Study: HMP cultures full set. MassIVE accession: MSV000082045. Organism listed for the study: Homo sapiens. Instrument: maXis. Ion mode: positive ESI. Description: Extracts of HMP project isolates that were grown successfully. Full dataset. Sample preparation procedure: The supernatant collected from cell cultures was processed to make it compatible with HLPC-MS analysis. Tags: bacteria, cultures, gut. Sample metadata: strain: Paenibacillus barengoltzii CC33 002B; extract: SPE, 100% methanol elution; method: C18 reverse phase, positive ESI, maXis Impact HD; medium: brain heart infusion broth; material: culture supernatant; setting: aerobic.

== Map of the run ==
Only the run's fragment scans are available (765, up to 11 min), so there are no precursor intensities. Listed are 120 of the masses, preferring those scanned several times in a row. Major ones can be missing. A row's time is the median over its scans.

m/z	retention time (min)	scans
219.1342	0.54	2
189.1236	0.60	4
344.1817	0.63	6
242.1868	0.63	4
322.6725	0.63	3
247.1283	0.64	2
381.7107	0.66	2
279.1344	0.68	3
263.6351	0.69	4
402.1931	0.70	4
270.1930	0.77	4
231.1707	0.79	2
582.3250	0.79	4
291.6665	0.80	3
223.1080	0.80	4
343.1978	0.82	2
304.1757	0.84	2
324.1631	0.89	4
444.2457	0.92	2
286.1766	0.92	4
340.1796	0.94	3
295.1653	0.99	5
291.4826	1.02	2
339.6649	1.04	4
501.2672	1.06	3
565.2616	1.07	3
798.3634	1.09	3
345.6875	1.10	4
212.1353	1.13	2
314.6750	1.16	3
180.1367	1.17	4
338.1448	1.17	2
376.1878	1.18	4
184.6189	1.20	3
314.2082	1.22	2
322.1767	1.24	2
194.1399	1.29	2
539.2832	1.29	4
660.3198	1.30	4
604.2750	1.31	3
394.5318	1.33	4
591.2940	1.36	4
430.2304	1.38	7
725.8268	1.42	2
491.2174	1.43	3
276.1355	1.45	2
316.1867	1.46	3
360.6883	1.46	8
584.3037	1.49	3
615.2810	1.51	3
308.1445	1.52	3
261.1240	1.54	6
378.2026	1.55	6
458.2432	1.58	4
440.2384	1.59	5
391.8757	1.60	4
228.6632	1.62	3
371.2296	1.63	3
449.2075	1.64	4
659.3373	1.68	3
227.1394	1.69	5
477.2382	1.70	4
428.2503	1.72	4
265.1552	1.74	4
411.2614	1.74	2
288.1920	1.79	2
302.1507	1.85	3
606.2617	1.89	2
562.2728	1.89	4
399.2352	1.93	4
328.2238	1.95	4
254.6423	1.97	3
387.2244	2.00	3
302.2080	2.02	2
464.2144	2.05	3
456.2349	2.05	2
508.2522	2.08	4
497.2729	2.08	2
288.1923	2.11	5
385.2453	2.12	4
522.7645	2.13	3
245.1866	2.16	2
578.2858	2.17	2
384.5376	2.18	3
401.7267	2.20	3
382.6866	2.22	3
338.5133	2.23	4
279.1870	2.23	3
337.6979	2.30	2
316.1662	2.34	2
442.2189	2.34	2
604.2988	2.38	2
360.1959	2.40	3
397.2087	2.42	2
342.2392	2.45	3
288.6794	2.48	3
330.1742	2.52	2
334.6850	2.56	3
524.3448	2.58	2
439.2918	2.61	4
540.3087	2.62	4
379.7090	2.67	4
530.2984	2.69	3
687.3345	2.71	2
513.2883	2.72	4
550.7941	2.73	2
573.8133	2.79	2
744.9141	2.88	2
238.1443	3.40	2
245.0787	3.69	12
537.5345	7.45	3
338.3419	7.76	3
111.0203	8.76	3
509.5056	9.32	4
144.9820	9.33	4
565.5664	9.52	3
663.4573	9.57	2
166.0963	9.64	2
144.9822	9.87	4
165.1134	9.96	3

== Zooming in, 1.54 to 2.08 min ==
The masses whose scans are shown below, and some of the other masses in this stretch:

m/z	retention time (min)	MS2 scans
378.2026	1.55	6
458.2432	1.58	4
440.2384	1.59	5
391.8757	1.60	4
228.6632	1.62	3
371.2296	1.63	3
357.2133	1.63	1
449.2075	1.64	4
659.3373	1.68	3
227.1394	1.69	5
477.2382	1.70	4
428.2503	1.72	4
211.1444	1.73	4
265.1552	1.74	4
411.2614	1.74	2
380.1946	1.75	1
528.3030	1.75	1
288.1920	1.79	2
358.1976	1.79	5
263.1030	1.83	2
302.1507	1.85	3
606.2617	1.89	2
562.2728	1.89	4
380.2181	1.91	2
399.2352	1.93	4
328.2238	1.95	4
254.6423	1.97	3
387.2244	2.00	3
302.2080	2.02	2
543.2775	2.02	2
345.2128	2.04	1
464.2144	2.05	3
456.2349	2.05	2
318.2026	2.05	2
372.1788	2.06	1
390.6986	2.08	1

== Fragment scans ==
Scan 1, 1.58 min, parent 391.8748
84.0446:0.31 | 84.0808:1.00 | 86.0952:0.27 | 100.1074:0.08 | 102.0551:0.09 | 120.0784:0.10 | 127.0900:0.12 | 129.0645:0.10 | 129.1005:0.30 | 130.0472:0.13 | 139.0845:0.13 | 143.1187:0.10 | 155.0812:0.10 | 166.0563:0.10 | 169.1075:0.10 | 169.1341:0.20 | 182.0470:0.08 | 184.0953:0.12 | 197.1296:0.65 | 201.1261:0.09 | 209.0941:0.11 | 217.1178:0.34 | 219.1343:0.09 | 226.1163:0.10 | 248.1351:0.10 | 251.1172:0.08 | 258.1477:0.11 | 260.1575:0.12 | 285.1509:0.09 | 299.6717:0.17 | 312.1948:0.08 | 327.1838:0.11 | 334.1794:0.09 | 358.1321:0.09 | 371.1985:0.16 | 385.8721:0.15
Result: By mass alone: 169.1341 C9H17N2O+, 143.1187 C7H15N2O+, 102.0551 C4H8NO2+, 86.0952 C5H12N+, 84.0808 C5H10N+, 84.0446 C4H6NO+. No confident formula. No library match.

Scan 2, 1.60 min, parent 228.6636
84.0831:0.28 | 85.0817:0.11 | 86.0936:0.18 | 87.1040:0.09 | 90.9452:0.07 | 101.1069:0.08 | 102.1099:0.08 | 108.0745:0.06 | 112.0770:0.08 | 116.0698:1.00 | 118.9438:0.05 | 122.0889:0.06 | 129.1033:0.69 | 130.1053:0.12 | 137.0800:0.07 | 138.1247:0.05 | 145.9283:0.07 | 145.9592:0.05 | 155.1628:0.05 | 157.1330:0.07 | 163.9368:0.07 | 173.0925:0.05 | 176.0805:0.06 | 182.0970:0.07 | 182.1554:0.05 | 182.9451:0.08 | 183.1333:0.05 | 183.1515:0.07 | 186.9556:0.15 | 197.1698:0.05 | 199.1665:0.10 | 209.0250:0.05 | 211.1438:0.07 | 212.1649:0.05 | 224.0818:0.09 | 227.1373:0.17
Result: No confident formula. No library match.

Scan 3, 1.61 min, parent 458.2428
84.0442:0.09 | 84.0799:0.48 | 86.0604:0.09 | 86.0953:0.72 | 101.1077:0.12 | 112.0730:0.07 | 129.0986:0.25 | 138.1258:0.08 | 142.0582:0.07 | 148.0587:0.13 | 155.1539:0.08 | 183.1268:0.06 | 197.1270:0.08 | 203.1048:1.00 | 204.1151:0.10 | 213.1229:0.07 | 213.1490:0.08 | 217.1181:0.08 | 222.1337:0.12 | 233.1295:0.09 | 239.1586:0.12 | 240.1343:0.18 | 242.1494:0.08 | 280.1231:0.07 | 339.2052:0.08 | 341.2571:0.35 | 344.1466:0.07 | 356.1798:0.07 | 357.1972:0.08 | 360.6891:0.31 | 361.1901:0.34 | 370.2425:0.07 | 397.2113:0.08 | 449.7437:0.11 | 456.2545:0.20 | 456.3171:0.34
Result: By mass alone: 155.1539 C9H19N2+, 101.1077 C5H13N2+, 86.0953 C5H12N+, 86.0604 C4H8NO+, 84.0799 C5H10N+, 84.0442 C4H6NO+. No confident formula. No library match.

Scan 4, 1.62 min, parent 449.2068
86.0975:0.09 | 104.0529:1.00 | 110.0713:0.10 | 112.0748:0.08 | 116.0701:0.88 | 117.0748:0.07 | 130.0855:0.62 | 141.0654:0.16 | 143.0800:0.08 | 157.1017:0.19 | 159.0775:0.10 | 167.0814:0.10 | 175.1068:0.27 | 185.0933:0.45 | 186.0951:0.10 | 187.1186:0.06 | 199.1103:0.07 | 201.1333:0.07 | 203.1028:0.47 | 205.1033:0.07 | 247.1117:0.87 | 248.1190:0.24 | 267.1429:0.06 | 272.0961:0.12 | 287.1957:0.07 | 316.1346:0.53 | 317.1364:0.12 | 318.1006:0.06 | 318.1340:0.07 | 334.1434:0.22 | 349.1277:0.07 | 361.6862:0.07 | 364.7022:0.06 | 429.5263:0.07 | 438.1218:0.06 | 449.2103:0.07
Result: [M+H]+ of C18H32N4O7S; a weak lead is CSCCC(NC(=O)C(NC(=O)C(N)C(C)O)C(C)O)C(=O)N1CCCC1C(=O)O or something close to it. (p = 0.52). Likely class: Carboxylic acids and derivatives.
Peaks:
- 104.0529: C4H10NS+
- 110.0713: C5H8N3+
- 112.0748: C6H10NO+
- 116.0701: C5H10NO2+
- 130.0855: C6H12NO2+
- 141.0654: C6H9N2O2+
- 157.1017: C12H13+
- 167.0814: C8H11N2O2+
- 175.1068: C7H15N2O3+
- 185.0933: C11H11N3+•
- 187.1186: C7H15N4O2+
- 201.1333: C8H17N4O2+
- 203.1028: C8H15N2O4+
- 205.1033: C13H17S+
- 247.1117: C10H19N2O3S+
- 272.0961: C12H18NO4S+
- 287.1957: C14H27N2O4+
- 318.1006: C13H20NO6S+
- 334.1434: C13H24N3O5S+
- 449.2103: C18H33N4O7S+ (precursor)

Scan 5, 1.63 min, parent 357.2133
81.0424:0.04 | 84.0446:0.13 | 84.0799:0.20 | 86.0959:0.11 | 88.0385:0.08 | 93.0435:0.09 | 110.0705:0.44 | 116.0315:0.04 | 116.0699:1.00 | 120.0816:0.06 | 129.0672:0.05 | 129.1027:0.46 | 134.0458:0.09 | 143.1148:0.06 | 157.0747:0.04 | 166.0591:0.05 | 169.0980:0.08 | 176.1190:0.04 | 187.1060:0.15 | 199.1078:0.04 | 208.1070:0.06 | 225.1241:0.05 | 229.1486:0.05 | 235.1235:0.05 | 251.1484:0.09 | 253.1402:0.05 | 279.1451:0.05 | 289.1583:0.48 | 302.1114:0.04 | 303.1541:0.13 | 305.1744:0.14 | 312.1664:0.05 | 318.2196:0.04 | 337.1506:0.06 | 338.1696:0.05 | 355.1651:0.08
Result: Ion C16H29N4O5+, likely [M+H]+ of C16H28N4O5; structure open. (p = 0.89).
Peaks:
- 84.0446: C4H6NO+
- 84.0799: C5H10N+
- 86.0959: C5H12N+
- 88.0385: C3H6NO2+
- 93.0435: C5H5N2+
- 110.0705: C5H8N3+
- 116.0699: C5H10NO2+
- 120.0816: C8H10N+
- 129.1027: C6H13N2O+
- 134.0458: C4H8NO4+
- 169.0980: C8H13N2O2+
- 187.1060: C8H15N2O3+
- 199.1078: C9H15N2O3+
- 208.1070: C10H14N3O2+
- 225.1241: C11H17N2O3+
- 251.1484: C12H19N4O2+
- 279.1451: C13H19N4O3+
- 305.1744: C16H23N3O3+•

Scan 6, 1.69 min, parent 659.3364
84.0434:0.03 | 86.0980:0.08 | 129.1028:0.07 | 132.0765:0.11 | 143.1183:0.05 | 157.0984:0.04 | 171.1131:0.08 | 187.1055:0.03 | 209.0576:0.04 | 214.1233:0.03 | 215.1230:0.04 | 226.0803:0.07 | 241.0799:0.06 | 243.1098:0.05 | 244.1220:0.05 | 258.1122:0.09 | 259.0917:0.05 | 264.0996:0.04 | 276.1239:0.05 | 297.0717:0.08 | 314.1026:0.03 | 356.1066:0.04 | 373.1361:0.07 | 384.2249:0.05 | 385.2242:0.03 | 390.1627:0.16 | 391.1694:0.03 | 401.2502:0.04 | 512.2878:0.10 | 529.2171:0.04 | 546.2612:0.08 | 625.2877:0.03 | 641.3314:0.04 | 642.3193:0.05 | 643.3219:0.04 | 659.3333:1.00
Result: Ion C27H47N8O11+, likely [M+H]+ of C27H46N8O11; structure open. (p = 0.87). Likely class: Polypeptides. A better scan would help confirm this.
Peaks:
- 84.0434: C4H6NO+
- 129.1028: C6H13N2O+
- 132.0765: C4H10N3O2+
- 143.1183: C7H15N2O+
- 171.1131: C8H15N2O2+
- 214.1233: C14H16NO+
- 258.1122: C15H16NO3+
- 373.1361: C14H21N4O8+
- 546.2612: C24H40N3O11+
- 659.3333: C27H47N8O11+ (precursor)

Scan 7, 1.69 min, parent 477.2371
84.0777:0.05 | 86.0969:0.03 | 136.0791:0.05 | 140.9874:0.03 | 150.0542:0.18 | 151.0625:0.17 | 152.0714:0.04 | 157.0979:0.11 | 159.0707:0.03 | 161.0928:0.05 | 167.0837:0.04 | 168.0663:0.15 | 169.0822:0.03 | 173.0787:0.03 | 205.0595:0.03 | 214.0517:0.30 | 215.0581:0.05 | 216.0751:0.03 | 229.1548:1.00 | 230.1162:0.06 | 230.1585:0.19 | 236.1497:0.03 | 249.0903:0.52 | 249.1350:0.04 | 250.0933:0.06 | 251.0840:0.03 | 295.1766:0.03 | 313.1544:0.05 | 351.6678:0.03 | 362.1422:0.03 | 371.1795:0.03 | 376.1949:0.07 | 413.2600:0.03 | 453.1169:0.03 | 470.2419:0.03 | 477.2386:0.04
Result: Ion C20H37N4O7S+, likely [M+H]+ of C20H36N4O7S; structure open. (p = 0.88). Likely class: Polypeptides.
Peaks:
- 136.0791: C5H14NOS+
- 150.0542: C8H8NO2+
- 151.0625: C8H9NO2+•
- 152.0714: C8H10NO2+
- 157.0979: C7H13N2O2+
- 161.0928: C6H13N2O3+
- 167.0837: C5H15N2O2S+
- 168.0663: C8H10NO3+
- 229.1548: C11H21N2O3+
- 230.1162: C14H16NO2+
- 477.2386: C20H37N4O7S+ (precursor)
Ranked candidates for C20H36N4O7S [M+H]+:
- CCC(C)C(NC(=O)C1CCCN1C(=O)C(CCS(C)=O)NC(=O)C(N)C(C)O)C(=O)O (in silico): 8%
- CC(C)CC(NC(=O)C1CCCN1C(=O)C(CCS(C)=O)NC(=O)C(N)C(C)O)C(=O)O (in silico): 3%
- other: 89%

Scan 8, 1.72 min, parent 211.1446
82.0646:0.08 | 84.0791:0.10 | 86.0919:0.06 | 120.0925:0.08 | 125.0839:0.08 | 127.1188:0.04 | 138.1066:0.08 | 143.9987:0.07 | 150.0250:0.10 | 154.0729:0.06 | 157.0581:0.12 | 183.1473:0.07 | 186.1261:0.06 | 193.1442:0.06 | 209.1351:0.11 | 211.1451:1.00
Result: Composition C11H19N2O2+; not identified further. A better scan would help confirm this.

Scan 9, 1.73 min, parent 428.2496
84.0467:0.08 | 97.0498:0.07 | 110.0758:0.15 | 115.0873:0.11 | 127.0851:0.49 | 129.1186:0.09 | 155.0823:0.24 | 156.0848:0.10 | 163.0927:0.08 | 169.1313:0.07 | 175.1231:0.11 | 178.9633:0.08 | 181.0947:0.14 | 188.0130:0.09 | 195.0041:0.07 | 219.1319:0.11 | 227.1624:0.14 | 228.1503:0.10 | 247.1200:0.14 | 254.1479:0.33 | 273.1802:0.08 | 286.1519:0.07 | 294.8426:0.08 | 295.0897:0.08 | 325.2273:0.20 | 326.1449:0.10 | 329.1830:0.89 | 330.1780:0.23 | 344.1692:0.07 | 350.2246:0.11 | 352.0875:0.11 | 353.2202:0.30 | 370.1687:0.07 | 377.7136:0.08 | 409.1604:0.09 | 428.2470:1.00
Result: Likely CC(C)C(N)C(=O)N1CCCC1C(=O)NCC(=O)NC(C(=O)NCC(=O)O)C(C)C or a close isomer (C19H33N5O6, [M+H]+). (p = 0.71).
Peaks:
- 115.0873: C5H11N2O+
- 155.0823: C7H11N2O2+
- 175.1231: C11H15N2+
- 247.1200: C14H17NO3+•
- 254.1479: C12H20N3O3+
- 273.1802: C13H25N2O4+
- 326.1449: C13H20N5O5+
- 344.1692: C17H22N5O3+
- 353.2202: C17H29N4O4+ (loss of C2H5NO2)
- 370.1687: C15H24N5O6+ (loss of C4H10)
- 428.2470: C19H34N5O6+ (precursor)

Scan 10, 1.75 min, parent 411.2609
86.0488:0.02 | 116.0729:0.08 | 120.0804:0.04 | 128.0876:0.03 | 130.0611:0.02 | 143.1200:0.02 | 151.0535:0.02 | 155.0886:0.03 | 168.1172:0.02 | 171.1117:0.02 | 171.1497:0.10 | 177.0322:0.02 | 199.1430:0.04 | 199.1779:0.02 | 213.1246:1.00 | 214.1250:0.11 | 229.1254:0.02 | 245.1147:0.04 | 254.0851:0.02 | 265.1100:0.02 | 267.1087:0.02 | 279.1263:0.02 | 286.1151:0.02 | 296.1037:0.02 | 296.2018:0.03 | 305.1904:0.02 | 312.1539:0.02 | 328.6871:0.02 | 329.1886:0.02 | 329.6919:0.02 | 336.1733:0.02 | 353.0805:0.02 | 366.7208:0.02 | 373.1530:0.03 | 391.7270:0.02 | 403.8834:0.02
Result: [M+H]+ of C20H34N4O5; a weak lead is CC(C)C(N)C(=O)NC(C(=O)N1CCCC1C(=O)N1CCCC1C(=O)O)C(C)C or something close to it. A better scan would help confirm this. (p = 0.62).
Peaks:
- 120.0804: C8H10N+
- 171.1497: C9H19N2O+
- 213.1246: C10H17N2O3+

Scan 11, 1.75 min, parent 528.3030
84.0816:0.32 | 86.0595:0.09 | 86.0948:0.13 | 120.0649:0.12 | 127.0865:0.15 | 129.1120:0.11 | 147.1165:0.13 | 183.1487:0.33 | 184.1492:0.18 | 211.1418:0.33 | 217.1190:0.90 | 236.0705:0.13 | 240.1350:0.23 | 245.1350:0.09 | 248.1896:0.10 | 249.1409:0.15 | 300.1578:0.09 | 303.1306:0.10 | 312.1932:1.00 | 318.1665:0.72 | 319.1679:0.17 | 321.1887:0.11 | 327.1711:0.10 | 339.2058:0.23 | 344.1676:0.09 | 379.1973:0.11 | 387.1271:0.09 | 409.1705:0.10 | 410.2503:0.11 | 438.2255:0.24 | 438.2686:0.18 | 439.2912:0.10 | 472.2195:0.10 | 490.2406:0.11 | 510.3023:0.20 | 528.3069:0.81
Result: By mass alone: 147.1165 C11H15+, 120.0649 C4H10NO3+, 86.0595 C4H8NO+, 84.0816 C5H10N+. No confident formula. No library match.

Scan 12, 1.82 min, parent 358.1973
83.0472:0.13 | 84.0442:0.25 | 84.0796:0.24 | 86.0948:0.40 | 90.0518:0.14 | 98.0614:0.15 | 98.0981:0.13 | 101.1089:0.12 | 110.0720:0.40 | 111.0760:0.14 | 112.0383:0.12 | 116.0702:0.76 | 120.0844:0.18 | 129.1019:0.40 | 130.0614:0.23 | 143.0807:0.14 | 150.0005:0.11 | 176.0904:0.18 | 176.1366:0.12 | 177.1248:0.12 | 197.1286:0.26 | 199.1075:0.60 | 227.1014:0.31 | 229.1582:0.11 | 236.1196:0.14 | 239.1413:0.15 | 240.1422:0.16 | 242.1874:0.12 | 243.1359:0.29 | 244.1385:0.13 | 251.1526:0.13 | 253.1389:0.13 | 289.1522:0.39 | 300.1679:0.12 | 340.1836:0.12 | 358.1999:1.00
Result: By mass alone: 116.0702 C5H10NO2+, 84.0796 C5H10N+, 84.0442 C4H6NO+. Ranked ion formulas (unconfirmed): C16H28N3O6+ 0.39. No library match.

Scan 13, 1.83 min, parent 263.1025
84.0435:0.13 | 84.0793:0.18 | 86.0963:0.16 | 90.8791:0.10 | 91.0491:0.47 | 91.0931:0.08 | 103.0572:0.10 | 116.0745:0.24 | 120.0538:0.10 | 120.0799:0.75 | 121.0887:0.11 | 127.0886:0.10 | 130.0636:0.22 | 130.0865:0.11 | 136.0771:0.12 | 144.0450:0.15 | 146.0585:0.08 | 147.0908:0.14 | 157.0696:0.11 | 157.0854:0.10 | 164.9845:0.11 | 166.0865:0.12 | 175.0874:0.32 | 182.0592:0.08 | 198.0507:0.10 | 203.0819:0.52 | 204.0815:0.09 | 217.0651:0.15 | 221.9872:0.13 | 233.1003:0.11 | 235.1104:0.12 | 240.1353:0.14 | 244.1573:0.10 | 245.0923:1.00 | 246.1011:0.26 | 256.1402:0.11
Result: [M+H]+ of C13H14N2O4; a weak lead is O=C(O)CC1NC(=O)C(Cc2ccccc2)NC1=O or something close to it. (p = 0.63).
Peaks:
- 84.0435: C4H6NO+
- 91.0491: C2H7N2O2+
- 120.0799: C8H10N+
- 121.0887: C8H11N+•
- 144.0450: C9H6NO+
- 147.0908: C9H11N2+
- 166.0865: C9H12NO2+ (loss of C4H3NO2)
- 175.0874: C10H11N2O+ (loss of C3H4O3)
- 182.0592: C12H8NO+
- 203.0819: C11H11N2O2+ (loss of C2H4O2)
- 245.0923: C13H13N2O3+ (loss of H2O)
- 246.1011: C13H14N2O3+•

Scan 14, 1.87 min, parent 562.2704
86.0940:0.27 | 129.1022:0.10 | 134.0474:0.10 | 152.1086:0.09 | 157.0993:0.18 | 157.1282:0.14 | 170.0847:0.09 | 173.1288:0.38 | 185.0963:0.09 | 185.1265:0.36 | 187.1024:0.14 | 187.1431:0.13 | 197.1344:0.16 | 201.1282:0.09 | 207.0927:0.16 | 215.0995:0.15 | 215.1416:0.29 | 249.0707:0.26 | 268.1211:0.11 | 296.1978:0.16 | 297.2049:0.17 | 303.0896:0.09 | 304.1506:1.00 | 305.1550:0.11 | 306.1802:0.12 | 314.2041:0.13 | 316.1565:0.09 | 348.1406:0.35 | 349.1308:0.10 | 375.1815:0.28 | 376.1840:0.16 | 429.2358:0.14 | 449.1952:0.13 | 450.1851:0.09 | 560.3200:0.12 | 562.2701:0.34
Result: Ion C23H40N5O11+, likely [M+H]+ of C23H39N5O11; structure open. (p = 0.90). Likely class: Carboxylic acids and derivatives.
Peaks:
- 129.1022: C6H13N2O+
- 173.1288: C8H17N2O2+
- 185.0963: C13H13O+
- 187.1431: C9H19N2O2+
- 201.1282: C14H17O+
- 207.0927: C14H11N2+
- 215.0995: C4H15N4O6+
- 215.1416: C15H19O+
- 268.1211: C16H16N2O2+•
- 304.1506: C12H22N3O6+
- 306.1802: C16H24N3O3+
- 314.2041: C10H28N5O6+
- 348.1406: C13H22N3O8+
- 376.1840: C14H26N5O7+
- 429.2358: C19H33N4O7+
- 562.2701: C23H40N5O11+ (precursor)

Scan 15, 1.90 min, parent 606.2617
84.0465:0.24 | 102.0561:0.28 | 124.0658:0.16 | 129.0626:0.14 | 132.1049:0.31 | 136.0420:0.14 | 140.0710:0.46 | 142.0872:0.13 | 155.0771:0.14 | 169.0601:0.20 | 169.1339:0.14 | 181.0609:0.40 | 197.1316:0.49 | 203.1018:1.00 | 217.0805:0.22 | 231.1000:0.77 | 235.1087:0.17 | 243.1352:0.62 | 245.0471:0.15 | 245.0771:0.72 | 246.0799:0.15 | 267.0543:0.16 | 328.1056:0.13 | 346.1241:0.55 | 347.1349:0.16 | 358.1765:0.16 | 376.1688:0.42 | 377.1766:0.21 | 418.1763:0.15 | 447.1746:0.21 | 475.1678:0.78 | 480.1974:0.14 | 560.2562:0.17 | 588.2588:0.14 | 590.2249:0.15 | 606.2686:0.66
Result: Neutral losses: CH2O2 to 560.2562. By mass alone: 142.0872 C7H12NO2+, 140.0710 C7H10NO2+. No confident formula. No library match.

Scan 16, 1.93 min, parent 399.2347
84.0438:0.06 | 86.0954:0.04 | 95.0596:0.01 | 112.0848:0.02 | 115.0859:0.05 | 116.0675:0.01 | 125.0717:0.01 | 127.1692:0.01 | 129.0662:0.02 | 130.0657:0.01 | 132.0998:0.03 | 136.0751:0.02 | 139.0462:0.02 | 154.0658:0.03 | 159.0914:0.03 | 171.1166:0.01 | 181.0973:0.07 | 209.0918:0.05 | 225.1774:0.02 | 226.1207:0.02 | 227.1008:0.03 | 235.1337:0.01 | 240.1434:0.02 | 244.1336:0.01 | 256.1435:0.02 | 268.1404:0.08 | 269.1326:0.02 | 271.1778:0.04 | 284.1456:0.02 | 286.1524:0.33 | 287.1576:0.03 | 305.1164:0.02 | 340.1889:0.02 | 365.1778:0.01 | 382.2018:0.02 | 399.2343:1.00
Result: Ion C17H31N6O5+, likely [M+H]+ of C17H30N6O5; structure open. (p = 0.73).
Peaks:
- 84.0438: C4H6NO+
- 86.0954: C5H12N+
- 95.0596: C5H7N2+
- 115.0859: C5H11N2O+
- 125.0717: C6H9N2O+
- 129.0662: C5H9N2O2+
- 130.0657: C9H8N+
- 136.0751: C8H10NO+
- 154.0658: C11H8N+
- 159.0914: C10H11N2+
- 171.1166: C13H15+
- 181.0973: C9H13N2O2+
- 209.0918: C10H13N2O3+
- 240.1434: C10H18N5O2+
- 256.1435: C15H18N3O+
- 268.1404: C11H18N5O3+
- 399.2343: C17H31N6O5+ (precursor)

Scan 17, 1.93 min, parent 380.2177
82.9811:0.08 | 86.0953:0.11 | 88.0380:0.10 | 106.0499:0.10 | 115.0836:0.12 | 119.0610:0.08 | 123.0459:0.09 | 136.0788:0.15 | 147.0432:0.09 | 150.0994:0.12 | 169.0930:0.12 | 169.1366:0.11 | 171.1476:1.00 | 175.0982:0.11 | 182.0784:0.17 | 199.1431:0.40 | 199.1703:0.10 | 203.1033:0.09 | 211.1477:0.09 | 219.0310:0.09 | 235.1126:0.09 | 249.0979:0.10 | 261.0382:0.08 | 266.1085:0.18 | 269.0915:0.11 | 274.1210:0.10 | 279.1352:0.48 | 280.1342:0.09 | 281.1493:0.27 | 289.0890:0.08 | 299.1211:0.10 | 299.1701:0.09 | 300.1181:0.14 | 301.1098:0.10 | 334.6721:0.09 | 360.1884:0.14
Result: Ion C19H30N3O5+, likely [M+H]+ of C19H29N3O5; structure open. (p = 0.72).
Peaks:
- 86.0953: C5H12N+
- 88.0380: C3H6NO2+
- 106.0499: C3H8NO3+
- 119.0610: C7H7N2+
- 147.0432: C9H7O2+
- 171.1476: C9H19N2O+
- 175.0982: C11H13NO+•
- 199.1431: C10H19N2O2+
- 199.1703: C12H23O2+
- 203.1033: C8H15N2O4+
- 211.1477: C16H19+
- 235.1126: C17H15O+
- 249.0979: C13H15NO4+•
- 279.1352: C14H19N2O4+
- 280.1342: C18H18NO2+
- 281.1493: C14H21N2O4+ (loss of C5H9NO)

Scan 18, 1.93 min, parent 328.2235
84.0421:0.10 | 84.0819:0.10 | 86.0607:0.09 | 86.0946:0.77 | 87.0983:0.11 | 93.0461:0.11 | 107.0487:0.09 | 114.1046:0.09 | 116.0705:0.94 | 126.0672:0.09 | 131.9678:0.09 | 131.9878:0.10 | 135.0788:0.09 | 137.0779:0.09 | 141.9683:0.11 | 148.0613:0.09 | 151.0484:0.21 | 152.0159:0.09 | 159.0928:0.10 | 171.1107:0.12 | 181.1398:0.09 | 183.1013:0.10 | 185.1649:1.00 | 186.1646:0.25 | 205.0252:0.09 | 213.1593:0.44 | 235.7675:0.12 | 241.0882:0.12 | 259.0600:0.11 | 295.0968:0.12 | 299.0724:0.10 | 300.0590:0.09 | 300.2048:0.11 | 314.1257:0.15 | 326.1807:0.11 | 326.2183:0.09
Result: Composition C16H30N3O4+; not identified further. A better scan would help confirm this.

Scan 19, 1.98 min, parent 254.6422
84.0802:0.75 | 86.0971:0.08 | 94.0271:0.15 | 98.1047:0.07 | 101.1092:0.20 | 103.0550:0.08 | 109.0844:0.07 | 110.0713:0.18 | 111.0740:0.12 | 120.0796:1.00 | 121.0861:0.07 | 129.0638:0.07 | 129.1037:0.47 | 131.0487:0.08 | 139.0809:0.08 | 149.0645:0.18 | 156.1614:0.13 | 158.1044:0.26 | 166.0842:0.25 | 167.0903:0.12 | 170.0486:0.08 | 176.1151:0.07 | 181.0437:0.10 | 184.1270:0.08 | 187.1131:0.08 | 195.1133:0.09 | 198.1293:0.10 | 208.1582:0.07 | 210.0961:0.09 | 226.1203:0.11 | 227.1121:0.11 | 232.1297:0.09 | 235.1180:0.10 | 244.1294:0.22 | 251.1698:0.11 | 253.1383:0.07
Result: No confident formula. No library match.

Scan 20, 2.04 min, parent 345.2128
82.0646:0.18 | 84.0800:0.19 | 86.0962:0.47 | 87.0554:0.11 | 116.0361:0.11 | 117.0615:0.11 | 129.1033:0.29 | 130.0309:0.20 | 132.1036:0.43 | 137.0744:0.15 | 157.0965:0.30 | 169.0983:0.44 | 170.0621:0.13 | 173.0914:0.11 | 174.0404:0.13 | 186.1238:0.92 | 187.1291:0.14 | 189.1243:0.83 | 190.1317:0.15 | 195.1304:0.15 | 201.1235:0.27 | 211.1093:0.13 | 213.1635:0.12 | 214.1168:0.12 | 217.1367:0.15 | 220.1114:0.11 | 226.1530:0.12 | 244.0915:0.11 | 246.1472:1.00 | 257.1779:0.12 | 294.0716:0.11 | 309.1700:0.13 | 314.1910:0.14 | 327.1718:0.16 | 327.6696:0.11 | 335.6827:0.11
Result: Tentative composition C15H29N4O5+. (p = 0.55).
Peaks:
- 82.0646: C5H8N+
- 84.0800: C5H10N+
- 86.0962: C5H12N+
- 87.0554: C3H7N2O+
- 116.0361: C7H4N2+•
- 129.1033: C6H13N2O+
- 157.0965: C7H13N2O2+
- 173.0914: C7H13N2O3+
- 174.0404: C6H8NO5+
- 186.1238: C8H16N3O2+
- 189.1243: C8H17N2O3+
- 201.1235: C9H17N2O3+
- 211.1093: C13H13N3+•
- 214.1168: C9H16N3O3+
- 226.1530: C11H20N3O2+
- 244.0915: C9H14N3O5+
- 309.1700: C15H23N3O4+•

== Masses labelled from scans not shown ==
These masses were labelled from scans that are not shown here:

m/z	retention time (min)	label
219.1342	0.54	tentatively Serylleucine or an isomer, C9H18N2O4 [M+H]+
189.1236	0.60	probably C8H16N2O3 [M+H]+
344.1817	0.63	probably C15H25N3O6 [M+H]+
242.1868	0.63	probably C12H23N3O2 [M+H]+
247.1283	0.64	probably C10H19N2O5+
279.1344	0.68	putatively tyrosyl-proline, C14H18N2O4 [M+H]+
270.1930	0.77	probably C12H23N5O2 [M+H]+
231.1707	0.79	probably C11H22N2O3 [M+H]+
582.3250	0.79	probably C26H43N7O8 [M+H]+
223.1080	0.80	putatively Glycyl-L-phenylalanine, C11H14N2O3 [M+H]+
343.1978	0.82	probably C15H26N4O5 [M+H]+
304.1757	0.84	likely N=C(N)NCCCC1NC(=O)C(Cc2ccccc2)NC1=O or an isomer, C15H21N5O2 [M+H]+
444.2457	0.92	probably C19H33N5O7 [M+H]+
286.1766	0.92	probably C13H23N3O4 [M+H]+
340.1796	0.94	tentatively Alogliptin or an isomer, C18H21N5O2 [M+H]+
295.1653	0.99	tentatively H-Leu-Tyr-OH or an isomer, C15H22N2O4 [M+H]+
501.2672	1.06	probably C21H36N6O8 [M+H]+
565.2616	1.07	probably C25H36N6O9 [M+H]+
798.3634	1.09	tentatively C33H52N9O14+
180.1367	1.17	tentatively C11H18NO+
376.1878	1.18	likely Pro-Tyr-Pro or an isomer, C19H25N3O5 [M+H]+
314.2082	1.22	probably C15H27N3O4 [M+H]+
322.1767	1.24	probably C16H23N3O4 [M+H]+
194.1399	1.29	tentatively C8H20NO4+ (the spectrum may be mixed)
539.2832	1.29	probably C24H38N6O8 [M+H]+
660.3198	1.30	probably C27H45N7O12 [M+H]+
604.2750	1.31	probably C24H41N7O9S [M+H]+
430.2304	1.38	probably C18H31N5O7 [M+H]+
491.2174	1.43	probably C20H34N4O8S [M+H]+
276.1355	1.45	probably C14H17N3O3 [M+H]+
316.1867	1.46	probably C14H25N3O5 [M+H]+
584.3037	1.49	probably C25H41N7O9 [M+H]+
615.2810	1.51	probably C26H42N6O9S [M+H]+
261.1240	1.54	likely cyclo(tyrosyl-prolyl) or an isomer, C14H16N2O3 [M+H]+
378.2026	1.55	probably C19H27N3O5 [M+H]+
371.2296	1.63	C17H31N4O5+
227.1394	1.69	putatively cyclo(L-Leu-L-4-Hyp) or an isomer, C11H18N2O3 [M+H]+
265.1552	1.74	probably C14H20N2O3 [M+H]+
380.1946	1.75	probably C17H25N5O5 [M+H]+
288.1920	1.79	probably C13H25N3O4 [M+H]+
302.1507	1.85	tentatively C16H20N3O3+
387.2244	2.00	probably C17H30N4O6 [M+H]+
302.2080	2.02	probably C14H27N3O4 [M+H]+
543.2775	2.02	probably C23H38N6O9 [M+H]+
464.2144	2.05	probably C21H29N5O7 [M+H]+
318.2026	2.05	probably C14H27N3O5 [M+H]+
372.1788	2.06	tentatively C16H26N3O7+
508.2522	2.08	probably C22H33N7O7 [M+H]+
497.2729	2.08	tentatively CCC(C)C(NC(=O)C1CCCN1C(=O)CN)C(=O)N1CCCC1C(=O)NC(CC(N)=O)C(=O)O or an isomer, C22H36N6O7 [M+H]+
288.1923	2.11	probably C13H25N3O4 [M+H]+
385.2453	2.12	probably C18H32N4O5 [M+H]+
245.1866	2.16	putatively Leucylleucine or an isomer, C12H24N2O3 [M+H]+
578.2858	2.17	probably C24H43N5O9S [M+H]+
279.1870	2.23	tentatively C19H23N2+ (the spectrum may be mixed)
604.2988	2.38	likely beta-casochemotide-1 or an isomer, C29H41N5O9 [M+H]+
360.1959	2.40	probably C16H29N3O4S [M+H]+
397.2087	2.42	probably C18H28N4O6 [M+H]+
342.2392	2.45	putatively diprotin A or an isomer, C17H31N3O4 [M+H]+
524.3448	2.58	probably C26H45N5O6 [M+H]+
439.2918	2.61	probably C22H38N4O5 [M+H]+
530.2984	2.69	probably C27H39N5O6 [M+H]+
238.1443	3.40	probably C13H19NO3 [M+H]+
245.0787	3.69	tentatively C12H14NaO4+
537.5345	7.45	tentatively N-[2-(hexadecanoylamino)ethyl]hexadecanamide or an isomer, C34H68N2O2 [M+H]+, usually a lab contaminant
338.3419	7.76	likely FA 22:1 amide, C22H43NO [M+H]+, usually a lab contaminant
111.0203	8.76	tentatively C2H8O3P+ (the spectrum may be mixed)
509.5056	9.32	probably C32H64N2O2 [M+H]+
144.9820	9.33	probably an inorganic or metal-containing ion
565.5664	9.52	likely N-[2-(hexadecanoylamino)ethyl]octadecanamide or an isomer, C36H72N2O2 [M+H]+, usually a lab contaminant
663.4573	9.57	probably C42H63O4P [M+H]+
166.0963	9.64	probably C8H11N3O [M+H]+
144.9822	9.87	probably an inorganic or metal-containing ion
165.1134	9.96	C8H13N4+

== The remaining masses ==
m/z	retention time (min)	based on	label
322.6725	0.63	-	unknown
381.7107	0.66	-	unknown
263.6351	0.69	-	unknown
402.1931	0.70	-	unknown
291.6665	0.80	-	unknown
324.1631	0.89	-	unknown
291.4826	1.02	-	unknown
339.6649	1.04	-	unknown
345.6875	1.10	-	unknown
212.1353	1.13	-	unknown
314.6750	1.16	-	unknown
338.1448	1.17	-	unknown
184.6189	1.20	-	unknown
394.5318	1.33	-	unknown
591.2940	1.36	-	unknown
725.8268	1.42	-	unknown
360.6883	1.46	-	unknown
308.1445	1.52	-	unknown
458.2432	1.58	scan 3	unknown
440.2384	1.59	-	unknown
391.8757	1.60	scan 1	unknown
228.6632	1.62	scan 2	unknown
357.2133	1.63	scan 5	probably C16H28N4O5 [M+H]+
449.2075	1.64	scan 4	tentatively CSCCC(NC(=O)C(NC(=O)C(N)C(C)O)C(C)O)C(=O)N1CCCC1C(=O)O or an isomer, C18H32N4O7S [M+H]+
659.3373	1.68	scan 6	probably C27H46N8O11 [M+H]+
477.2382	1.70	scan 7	probably C20H36N4O7S [M+H]+
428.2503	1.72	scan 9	likely CC(C)C(N)C(=O)N1CCCC1C(=O)NCC(=O)NC(C(=O)NCC(=O)O)C(C)C or an isomer, C19H33N5O6 [M+H]+
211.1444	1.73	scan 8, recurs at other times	probably C11H19N2O2+ (perhaps background, or a peak's tail)
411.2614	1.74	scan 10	tentatively CC(C)C(N)C(=O)NC(C(=O)N1CCCC1C(=O)N1CCCC1C(=O)O)C(C)C or an isomer, C20H34N4O5 [M+H]+
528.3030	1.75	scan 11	unknown
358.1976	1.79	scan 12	unknown
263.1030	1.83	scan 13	tentatively O=C(O)CC1NC(=O)C(Cc2ccccc2)NC1=O or an isomer, C13H14N2O4 [M+H]+
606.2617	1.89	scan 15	unknown
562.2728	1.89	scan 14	probably C23H39N5O11 [M+H]+
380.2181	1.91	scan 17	probably C19H29N3O5 [M+H]+
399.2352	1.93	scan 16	probably C17H30N6O5 [M+H]+
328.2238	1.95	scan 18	probably C16H30N3O4+
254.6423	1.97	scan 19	unknown
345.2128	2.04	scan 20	tentatively C15H29N4O5+
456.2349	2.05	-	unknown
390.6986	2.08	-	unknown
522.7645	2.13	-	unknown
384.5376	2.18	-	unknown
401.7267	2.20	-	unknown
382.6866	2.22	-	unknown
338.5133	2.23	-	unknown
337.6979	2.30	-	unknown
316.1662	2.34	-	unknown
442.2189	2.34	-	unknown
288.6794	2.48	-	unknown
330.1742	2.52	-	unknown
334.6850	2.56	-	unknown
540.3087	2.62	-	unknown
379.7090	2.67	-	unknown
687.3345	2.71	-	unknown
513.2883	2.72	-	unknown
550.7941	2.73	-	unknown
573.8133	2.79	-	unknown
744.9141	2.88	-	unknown